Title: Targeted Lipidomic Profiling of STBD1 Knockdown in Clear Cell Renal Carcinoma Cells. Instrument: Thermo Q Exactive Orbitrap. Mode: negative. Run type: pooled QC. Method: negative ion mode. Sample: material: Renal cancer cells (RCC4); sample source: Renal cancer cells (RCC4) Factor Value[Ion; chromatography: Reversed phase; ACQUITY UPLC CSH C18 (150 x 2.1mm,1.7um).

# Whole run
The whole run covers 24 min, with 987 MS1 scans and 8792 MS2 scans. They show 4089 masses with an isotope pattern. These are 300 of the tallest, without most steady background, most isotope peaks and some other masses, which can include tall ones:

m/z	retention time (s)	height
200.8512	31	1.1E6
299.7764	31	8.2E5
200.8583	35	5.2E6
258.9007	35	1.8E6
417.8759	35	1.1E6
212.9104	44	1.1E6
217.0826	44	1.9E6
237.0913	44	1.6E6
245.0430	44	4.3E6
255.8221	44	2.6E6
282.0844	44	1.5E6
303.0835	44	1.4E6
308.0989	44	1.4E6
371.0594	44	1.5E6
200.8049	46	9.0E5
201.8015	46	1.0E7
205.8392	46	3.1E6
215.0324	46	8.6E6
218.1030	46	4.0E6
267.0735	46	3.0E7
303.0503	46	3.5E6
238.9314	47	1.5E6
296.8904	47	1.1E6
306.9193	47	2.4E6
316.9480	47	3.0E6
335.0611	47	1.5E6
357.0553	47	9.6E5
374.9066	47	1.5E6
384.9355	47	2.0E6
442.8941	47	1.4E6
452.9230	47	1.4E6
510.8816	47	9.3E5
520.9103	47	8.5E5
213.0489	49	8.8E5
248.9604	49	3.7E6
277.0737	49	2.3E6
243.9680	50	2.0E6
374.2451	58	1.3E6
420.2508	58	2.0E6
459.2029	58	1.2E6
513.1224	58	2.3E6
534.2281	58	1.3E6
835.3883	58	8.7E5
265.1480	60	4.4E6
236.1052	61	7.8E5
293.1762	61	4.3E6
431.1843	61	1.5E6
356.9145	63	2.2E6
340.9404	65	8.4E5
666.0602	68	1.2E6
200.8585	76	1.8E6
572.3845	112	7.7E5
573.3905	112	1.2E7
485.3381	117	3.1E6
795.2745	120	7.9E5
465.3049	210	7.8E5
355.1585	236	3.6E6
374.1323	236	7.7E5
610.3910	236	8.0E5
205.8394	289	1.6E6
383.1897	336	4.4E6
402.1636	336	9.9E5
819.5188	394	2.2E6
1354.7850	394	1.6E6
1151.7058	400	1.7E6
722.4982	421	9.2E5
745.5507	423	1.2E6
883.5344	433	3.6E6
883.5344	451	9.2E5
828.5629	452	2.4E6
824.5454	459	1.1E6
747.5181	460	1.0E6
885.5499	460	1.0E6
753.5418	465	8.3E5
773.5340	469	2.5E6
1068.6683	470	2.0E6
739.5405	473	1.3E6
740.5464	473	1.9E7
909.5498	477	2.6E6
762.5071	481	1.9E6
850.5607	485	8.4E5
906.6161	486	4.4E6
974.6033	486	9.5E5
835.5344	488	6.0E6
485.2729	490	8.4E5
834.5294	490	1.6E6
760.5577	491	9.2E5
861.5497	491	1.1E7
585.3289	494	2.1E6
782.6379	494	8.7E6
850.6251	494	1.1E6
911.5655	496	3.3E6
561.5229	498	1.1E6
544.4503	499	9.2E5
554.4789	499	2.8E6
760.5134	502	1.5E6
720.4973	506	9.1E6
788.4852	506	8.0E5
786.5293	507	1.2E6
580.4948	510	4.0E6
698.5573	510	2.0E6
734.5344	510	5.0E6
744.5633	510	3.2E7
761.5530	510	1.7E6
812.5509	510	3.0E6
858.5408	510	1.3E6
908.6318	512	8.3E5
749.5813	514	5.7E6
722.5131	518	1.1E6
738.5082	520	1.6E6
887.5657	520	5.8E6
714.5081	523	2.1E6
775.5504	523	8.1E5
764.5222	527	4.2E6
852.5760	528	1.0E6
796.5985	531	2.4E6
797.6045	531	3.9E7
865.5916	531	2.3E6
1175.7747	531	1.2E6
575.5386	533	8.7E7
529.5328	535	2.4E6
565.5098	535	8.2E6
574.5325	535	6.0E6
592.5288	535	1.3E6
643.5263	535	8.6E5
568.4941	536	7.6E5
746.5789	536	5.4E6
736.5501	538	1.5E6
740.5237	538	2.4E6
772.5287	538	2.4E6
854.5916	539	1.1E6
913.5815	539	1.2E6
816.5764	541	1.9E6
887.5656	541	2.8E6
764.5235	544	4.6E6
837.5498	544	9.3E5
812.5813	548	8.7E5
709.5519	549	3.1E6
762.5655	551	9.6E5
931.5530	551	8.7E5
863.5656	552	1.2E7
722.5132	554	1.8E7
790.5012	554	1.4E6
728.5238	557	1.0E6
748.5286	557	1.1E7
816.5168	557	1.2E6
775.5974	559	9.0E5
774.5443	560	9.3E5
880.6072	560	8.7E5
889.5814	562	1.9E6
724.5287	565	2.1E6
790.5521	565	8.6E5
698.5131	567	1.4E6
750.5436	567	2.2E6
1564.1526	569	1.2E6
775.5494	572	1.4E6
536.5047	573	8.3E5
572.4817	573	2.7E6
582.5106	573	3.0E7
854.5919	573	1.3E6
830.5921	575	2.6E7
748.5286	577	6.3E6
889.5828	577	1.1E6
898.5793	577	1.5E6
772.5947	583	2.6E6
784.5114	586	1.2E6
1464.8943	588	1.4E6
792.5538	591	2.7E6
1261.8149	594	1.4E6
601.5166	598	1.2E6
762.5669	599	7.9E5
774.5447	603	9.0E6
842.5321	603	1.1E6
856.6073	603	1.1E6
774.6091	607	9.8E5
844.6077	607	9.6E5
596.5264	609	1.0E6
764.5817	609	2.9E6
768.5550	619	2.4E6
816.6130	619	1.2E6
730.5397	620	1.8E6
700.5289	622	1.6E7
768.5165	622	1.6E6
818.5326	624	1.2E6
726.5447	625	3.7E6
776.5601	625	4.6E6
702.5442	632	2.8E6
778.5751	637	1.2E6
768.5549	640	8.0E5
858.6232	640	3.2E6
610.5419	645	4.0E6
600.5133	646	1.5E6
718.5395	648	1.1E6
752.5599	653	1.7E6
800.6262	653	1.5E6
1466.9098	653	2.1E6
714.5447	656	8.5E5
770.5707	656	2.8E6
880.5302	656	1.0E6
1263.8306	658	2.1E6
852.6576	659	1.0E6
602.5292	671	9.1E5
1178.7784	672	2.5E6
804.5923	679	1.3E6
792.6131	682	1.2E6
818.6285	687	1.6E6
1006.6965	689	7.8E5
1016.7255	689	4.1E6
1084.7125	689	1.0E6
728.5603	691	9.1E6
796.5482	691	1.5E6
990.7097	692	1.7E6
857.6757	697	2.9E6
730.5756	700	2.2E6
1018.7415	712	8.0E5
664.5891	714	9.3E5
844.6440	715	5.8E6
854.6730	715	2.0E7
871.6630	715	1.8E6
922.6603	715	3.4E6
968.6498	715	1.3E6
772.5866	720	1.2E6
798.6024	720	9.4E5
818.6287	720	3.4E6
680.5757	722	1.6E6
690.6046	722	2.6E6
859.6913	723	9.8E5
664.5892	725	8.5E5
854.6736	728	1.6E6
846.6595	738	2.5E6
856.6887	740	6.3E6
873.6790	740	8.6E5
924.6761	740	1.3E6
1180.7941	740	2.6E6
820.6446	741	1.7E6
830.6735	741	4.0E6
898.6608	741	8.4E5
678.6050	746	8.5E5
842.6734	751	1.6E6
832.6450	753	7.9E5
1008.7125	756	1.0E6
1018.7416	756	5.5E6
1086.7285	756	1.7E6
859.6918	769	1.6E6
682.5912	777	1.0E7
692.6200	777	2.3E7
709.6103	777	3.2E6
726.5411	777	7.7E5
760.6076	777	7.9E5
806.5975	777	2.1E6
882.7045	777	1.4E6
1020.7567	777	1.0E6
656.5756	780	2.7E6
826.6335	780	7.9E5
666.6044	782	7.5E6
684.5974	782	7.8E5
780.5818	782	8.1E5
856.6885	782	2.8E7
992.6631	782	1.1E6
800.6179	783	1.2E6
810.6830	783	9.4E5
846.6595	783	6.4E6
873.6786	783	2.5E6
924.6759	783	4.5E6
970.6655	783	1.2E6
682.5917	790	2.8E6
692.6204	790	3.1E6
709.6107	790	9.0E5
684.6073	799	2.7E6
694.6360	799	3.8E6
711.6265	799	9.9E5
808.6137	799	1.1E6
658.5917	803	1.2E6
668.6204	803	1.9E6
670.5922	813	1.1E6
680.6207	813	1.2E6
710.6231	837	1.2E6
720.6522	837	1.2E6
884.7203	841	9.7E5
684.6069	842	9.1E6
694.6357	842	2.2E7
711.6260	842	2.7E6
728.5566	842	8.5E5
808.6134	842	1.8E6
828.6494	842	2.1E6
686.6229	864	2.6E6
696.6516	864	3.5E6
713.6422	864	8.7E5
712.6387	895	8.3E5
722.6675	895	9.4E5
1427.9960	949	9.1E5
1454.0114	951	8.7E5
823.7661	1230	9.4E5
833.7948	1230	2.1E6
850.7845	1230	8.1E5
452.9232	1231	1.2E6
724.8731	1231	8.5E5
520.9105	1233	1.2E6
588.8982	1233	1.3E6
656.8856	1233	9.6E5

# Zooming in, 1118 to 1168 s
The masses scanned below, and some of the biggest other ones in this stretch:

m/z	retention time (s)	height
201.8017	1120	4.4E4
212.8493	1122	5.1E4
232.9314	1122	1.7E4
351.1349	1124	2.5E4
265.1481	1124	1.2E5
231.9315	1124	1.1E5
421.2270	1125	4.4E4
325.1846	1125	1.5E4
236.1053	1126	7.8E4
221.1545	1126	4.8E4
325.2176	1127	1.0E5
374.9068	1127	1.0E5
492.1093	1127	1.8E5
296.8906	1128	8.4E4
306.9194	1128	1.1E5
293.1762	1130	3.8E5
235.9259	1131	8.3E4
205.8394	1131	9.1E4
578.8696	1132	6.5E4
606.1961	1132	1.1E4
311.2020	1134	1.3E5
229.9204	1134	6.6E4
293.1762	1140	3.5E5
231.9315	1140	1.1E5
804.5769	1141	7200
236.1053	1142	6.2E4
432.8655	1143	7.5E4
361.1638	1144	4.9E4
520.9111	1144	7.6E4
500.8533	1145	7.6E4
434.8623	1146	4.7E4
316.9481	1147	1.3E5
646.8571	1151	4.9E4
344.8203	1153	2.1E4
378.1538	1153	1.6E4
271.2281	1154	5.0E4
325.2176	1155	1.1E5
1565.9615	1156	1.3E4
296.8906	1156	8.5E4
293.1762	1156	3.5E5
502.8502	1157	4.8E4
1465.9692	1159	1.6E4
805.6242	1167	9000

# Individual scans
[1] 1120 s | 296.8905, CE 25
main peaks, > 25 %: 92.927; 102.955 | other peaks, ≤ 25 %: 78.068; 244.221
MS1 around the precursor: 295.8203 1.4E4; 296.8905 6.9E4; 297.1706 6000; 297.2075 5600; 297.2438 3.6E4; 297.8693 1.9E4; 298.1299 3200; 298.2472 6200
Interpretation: Probably not a sample metabolite as such: salt cluster ion, C3H3O6Cl2Na4-.

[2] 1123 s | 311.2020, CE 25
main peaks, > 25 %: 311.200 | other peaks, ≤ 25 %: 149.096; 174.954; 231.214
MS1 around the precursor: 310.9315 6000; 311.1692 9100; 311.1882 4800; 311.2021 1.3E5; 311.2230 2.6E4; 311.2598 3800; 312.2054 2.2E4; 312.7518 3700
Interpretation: Composition C21H27O2-; not identified further. This scan alone may not settle the call.

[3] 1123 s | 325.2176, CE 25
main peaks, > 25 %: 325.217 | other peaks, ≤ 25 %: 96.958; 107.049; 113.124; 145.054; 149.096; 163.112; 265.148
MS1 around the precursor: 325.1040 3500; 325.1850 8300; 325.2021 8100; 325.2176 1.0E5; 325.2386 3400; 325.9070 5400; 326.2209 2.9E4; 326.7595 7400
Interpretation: Composition C22H29O2-; not identified further. This scan alone may not settle the call.

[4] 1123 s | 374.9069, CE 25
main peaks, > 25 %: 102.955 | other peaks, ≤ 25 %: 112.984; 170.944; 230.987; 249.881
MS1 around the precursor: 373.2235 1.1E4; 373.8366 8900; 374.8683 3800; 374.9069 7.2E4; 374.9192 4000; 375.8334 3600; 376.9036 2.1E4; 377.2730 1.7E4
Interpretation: Probably not a sample metabolite as such: salt cluster ion, C5H5O10ClNa5-.

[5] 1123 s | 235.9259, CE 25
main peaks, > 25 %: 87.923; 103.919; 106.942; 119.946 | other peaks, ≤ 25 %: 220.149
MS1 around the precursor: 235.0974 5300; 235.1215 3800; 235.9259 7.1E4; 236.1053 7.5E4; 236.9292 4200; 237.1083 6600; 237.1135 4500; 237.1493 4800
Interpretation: Likely inorganic or metal-containing ion. The spectrum may be mixed.

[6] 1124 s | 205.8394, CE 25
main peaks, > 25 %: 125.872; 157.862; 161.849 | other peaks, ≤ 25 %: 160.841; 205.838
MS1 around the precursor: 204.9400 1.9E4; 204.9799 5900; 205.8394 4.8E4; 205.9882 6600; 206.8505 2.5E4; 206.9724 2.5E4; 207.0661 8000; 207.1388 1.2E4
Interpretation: Likely inorganic or metal-containing ion.

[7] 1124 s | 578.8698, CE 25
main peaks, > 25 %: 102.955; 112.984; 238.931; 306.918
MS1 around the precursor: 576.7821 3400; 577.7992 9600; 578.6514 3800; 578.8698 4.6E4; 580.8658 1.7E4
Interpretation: Likely inorganic or metal-containing ion.

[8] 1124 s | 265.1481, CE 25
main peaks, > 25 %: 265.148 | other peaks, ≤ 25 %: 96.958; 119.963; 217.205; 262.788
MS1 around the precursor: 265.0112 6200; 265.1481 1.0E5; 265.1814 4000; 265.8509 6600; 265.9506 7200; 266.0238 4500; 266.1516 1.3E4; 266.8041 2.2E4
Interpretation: Best ion formula, uncertain: C12H25O4S-.

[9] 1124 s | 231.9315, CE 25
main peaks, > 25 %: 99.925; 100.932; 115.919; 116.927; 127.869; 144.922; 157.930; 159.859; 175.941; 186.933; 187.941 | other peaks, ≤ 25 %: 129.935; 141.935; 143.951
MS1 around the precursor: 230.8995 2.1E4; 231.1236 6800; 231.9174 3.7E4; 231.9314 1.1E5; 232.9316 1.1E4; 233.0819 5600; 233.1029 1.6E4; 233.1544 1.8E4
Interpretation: Likely inorganic or metal-containing ion.

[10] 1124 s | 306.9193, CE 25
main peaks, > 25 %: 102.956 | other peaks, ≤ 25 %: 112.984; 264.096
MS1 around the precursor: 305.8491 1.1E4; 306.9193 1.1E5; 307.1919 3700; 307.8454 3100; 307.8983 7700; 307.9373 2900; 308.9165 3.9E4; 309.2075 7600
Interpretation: Likely inorganic or metal-containing ion.

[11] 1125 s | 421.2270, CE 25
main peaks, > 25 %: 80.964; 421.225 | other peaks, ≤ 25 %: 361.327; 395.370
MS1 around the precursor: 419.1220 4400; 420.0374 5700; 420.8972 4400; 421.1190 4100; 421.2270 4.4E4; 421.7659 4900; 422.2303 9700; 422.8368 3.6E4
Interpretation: Best ion formula, uncertain: C20H37O7S-.

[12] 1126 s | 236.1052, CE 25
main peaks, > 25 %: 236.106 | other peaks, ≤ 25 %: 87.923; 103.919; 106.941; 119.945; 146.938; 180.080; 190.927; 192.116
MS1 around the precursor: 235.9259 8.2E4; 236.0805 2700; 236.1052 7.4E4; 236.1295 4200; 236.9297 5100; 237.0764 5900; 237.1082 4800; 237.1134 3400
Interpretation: Likely inorganic or metal-containing ion. The spectrum may be mixed.

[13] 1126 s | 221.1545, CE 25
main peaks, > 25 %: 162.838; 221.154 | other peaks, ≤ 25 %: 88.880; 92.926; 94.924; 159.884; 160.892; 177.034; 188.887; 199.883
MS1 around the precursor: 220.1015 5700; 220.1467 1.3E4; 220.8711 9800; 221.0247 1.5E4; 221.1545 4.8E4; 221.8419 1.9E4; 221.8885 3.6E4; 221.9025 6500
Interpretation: Composition C14H21O2-; not identified further. Possibly formed in the source.

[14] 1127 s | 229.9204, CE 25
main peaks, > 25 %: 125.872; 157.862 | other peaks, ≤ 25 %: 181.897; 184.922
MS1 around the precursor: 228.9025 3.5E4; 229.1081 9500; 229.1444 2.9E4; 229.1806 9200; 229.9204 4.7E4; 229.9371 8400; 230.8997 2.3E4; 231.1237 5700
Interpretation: Likely inorganic or metal-containing ion.

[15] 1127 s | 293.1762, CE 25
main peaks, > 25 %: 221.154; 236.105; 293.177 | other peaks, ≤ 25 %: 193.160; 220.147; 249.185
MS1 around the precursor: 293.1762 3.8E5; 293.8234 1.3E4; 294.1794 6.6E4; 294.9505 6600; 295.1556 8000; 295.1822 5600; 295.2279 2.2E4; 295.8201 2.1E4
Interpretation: Composition C17H25O4-; not identified further.
Peak assignments: m/z 193.160 C13H21O- loss of C4H4O3 | m/z 220.147 C14H20O2-• | m/z 221.154 C14H21O2- loss of C3H4O2 | m/z 236.105 C13H16O4-• | m/z 249.185 C16H25O2- loss of CO2 | m/z 293.177 C17H25O4- precursor

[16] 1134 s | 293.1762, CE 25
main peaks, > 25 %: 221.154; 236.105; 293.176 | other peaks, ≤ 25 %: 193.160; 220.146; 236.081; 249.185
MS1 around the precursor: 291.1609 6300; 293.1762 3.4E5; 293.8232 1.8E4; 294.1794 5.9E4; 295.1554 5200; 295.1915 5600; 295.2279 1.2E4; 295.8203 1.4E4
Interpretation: Ion C17H25O4-, likely [M-H]- of C17H26O4; structure open.
Candidates for C17H26O4 [M-H]-, with the chance of each: 0.36 CC(C)(C)C1=CC(O)(CCC(=O)O)C=C(C(C)(C)C)C1=O | 0.04 CCOC(=O)C1=CC(O)(C(C)(C)C)C(=O)C(C(C)(C)C)=C1 | 0.04 (3,5-ditert-butyl-4-hydroxyphenyl) 3-hydroxypropanoate, CC(C)(C)c1cc(OC(=O)CCO)cc(C(C)(C)C)c1O | 0.56 not listed
Peak assignments: m/z 193.160 C13H21O- loss of C4H4O3 | m/z 220.146 C14H20O2-• | m/z 221.154 C14H21O2- loss of C3H4O2 | m/z 236.105 C13H16O4-• | m/z 249.185 C16H25O2- loss of CO2 | m/z 293.176 C17H25O4- precursor

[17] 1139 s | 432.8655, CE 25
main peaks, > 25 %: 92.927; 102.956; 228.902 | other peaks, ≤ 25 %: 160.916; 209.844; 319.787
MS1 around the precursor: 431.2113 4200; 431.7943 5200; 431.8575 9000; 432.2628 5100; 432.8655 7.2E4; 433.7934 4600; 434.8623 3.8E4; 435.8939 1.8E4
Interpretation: Likely inorganic or metal-containing ion.

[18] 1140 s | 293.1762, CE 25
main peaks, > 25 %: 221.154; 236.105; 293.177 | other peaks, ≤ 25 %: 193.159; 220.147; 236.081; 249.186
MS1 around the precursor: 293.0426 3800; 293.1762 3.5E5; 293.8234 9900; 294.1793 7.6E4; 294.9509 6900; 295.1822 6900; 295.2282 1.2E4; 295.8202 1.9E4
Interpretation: Composition C17H25O4-; not identified further.
Peak assignments: m/z 193.159 C13H21O- loss of C4H4O3 | m/z 220.147 C14H20O2-• | m/z 221.154 C14H21O2- loss of C3H4O2 | m/z 236.105 C13H16O4-• | m/z 249.186 C16H25O2- loss of CO2 | m/z 293.177 C17H25O4- precursor

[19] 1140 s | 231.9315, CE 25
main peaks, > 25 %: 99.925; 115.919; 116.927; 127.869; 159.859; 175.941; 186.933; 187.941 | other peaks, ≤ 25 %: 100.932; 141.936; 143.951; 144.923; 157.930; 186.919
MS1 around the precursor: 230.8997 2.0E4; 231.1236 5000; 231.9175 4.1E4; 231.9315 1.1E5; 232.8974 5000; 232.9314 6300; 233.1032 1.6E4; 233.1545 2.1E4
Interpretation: Likely inorganic or metal-containing ion.

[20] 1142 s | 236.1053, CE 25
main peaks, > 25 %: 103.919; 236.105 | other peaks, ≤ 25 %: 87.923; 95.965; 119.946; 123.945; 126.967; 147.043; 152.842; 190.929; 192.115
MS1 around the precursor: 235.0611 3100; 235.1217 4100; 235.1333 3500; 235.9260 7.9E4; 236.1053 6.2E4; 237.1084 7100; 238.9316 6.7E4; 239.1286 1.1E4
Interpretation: Likely inorganic or metal-containing ion. This scan alone may not settle the call. The spectrum may be mixed.

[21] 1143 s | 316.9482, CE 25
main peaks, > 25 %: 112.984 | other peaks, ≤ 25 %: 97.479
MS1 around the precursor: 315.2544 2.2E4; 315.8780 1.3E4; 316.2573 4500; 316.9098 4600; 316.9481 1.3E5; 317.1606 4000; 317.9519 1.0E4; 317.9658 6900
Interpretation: Likely inorganic or metal-containing ion. This scan alone may not settle the call.

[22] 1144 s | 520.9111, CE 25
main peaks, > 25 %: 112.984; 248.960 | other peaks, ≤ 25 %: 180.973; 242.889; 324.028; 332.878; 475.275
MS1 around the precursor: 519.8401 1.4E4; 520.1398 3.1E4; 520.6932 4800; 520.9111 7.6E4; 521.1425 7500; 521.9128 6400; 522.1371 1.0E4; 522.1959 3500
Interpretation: Likely inorganic or metal-containing ion.

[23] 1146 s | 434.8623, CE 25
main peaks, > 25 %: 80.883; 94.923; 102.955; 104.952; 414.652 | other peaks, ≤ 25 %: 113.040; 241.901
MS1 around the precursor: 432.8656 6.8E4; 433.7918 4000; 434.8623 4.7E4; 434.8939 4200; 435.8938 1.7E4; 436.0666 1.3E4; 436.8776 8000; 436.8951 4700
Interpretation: Likely inorganic or metal-containing ion.

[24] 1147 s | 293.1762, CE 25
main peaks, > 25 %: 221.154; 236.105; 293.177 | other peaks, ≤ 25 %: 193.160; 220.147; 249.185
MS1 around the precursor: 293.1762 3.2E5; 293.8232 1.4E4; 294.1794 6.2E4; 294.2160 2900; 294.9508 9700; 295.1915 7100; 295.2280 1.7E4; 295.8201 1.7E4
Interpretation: Composition C17H25O4-; not identified further.
Peak assignments: m/z 193.160 C13H21O- loss of C4H4O3 | m/z 220.147 C14H20O2-• | m/z 221.154 C14H21O2- loss of C3H4O2 | m/z 236.105 C13H16O4-• | m/z 249.185 C16H25O2- loss of CO2 | m/z 293.177 C17H25O4- precursor

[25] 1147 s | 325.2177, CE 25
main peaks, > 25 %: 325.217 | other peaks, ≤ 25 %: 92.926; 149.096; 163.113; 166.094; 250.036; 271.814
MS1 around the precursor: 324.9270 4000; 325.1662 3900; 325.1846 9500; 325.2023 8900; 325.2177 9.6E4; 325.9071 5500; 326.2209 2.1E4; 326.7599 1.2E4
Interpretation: Ion C22H29O2-, likely [M-H]- of C22H30O2; structure open.
Candidates for C22H30O2 [M-H]-, with the chance of each: 0.05 CC(C)(C)c1ccc(O)c(CCc2cc(C(C)(C)C)ccc2O)c1 | 0.04 CC(C)(C)c1cccc(CCc2cccc(C(C)(C)C)c2O)c1O | 0.03 Cc1cc(Cc2cc(C)cc(C(C)(C)C)c2O)c(O)c(C(C)C)c1 | 0.88 not listed
Peak assignments: m/z 149.096 C10H13O- loss of C12H16O | m/z 163.113 C11H15O- loss of C11H14O | m/z 325.217 C22H29O2- precursor

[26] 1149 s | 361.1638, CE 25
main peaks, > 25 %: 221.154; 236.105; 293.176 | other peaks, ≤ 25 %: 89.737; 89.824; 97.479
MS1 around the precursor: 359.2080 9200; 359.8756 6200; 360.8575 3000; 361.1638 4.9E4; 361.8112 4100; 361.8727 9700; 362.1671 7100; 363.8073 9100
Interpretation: Ion C18H26NaO6-, likely [M-H+HCOONa]- of C17H26O4; structure open. Another ion of the same compound would help confirm this.
Peak assignments: m/z 221.154 C14H21O2- loss of C4H5NaO4 | m/z 236.105 C13H16O4-• | m/z 293.176 C17H25O4- loss of CHNaO2

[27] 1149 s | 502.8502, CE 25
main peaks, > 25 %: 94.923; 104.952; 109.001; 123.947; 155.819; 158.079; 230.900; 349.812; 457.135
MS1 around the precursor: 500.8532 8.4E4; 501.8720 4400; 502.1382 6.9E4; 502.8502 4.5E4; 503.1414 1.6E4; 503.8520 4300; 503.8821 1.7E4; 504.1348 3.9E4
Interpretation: Likely inorganic or metal-containing ion.

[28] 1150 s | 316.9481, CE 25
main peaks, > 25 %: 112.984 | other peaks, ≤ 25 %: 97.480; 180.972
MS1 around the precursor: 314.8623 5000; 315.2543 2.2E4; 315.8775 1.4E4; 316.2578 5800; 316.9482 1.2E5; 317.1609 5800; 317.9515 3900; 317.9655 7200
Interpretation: Probably not a sample metabolite as such: salt cluster ion, C5HO6F6Na2-. This scan alone may not settle the call.

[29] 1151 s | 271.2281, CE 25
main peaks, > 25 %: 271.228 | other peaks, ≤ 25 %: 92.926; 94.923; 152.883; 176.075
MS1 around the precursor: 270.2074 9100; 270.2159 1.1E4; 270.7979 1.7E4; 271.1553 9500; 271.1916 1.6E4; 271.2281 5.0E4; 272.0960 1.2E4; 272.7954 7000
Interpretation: Best ion formula, uncertain: C16H31O3-.

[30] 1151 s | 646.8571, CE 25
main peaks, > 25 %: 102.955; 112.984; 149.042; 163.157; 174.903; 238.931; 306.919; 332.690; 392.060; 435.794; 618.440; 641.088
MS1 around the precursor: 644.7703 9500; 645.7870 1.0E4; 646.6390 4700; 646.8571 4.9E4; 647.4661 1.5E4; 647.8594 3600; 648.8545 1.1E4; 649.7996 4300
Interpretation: Likely inorganic or metal-containing ion.

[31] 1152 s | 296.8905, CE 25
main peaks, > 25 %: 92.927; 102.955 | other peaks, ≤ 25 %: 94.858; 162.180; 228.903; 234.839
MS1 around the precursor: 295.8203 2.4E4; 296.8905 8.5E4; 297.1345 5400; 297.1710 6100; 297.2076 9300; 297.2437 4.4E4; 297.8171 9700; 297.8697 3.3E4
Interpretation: Likely inorganic or metal-containing ion. This scan alone may not settle the call.

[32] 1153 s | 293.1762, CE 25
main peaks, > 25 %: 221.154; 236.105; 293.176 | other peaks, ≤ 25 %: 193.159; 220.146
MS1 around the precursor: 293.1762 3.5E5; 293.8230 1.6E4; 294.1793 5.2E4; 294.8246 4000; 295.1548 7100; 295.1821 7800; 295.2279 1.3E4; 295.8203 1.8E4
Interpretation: Composition C17H25O4-; not identified further.
Peak assignments: m/z 193.159 C13H21O- loss of C4H4O3 | m/z 220.146 C14H20O2-• | m/z 221.154 C14H21O2- loss of C3H4O2 | m/z 236.105 C13H16O4-• | m/z 293.176 C17H25O4- precursor

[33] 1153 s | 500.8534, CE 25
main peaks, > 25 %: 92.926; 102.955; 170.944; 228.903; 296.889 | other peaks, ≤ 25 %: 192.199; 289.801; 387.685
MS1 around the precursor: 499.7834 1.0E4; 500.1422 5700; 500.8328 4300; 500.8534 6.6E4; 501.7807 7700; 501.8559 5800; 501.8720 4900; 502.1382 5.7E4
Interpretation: Likely inorganic or metal-containing ion.

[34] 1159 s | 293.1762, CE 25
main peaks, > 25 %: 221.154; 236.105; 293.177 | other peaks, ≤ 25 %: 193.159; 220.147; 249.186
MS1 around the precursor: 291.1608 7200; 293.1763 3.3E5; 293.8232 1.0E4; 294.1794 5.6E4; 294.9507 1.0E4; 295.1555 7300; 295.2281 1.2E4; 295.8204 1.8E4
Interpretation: Composition C17H25O4-; not identified further.
Peak assignments: m/z 193.159 C13H21O- loss of C4H4O3 | m/z 220.147 C14H20O2-• | m/z 221.154 C14H21O2- loss of C3H4O2 | m/z 236.105 C13H16O4-• | m/z 249.186 C16H25O2- loss of CO2 | m/z 293.177 C17H25O4- precursor

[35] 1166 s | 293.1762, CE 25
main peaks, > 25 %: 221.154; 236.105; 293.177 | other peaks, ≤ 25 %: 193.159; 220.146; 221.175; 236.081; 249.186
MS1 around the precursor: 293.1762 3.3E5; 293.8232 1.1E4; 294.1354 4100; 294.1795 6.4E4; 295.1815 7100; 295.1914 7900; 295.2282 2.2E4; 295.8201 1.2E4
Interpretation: Composition C17H25O4-; not identified further.
Peak assignments: m/z 193.159 C13H21O- loss of C4H4O3 | m/z 220.146 C14H20O2-• | m/z 221.154 C14H21O2- loss of C3H4O2 | m/z 236.105 C13H16O4-• | m/z 249.186 C16H25O2- loss of CO2 | m/z 293.177 C17H25O4- precursor

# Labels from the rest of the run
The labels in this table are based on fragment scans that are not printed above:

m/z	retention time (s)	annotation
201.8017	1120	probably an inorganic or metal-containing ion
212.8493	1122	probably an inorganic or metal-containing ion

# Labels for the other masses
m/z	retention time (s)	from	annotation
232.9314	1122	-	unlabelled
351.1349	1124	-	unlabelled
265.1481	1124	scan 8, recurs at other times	tentatively C12H25O4S- (perhaps background, or a peak's tail)
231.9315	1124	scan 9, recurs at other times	probably an inorganic or metal-containing ion (perhaps background, or a peak's tail)
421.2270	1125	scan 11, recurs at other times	tentatively C20H37O7S- (perhaps background, or a peak's tail)
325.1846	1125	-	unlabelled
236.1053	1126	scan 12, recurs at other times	probably an inorganic or metal-containing ion (perhaps background, or a peak's tail)
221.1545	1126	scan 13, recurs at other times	probably C14H21O2- (perhaps background, or a peak's tail)
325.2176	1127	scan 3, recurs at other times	probably C22H29O2- (perhaps background, or a peak's tail)
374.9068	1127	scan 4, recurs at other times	probably a salt cluster ion (perhaps background, or a peak's tail)
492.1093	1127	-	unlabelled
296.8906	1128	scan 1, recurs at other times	probably a salt cluster ion (perhaps background, or a peak's tail)
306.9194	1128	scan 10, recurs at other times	probably an inorganic or metal-containing ion (perhaps background, or a peak's tail)
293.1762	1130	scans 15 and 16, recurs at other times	probably C17H26O4 [M-H]- (perhaps background, or a peak's tail)
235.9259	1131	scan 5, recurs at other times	probably an inorganic or metal-containing ion (perhaps background, or a peak's tail)
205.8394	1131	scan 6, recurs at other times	probably an inorganic or metal-containing ion (perhaps background, or a peak's tail)
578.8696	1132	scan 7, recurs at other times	probably an inorganic or metal-containing ion (perhaps background, or a peak's tail)
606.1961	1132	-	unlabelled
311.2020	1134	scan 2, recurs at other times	probably C21H27O2- (perhaps background, or a peak's tail)
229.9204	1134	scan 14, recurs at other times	probably an inorganic or metal-containing ion (perhaps background, or a peak's tail)
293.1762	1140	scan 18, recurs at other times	C17H25O4- (perhaps background, or a peak's tail)
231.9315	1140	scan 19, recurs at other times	probably an inorganic or metal-containing ion (perhaps background, or a peak's tail)
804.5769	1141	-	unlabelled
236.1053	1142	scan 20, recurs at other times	probably an inorganic or metal-containing ion (perhaps background, or a peak's tail)
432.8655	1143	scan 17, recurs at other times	probably an inorganic or metal-containing ion (perhaps background, or a peak's tail)
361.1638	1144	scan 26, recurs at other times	probably C17H26O4 [M-H+HCOONa]- (perhaps background, or a peak's tail)
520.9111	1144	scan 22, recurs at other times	probably an inorganic or metal-containing ion (perhaps background, or a peak's tail)
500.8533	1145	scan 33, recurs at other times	probably an inorganic or metal-containing ion (perhaps background, or a peak's tail)
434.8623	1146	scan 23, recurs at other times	probably an inorganic or metal-containing ion (perhaps background, or a peak's tail)
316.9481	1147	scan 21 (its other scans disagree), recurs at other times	probably an inorganic or metal-containing ion (perhaps background, or a peak's tail)
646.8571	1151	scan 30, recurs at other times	probably an inorganic or metal-containing ion (perhaps background, or a peak's tail)
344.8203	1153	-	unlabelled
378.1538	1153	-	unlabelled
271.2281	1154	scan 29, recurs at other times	tentatively C16H31O3- (perhaps background, or a peak's tail)
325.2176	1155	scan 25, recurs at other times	probably C22H30O2 [M-H]- (perhaps background, or a peak's tail)
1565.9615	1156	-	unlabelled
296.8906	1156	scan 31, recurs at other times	probably an inorganic or metal-containing ion (perhaps background, or a peak's tail)
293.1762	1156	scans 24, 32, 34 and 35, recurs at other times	C17H25O4- (perhaps background, or a peak's tail)
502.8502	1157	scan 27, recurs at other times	probably an inorganic or metal-containing ion (perhaps background, or a peak's tail)
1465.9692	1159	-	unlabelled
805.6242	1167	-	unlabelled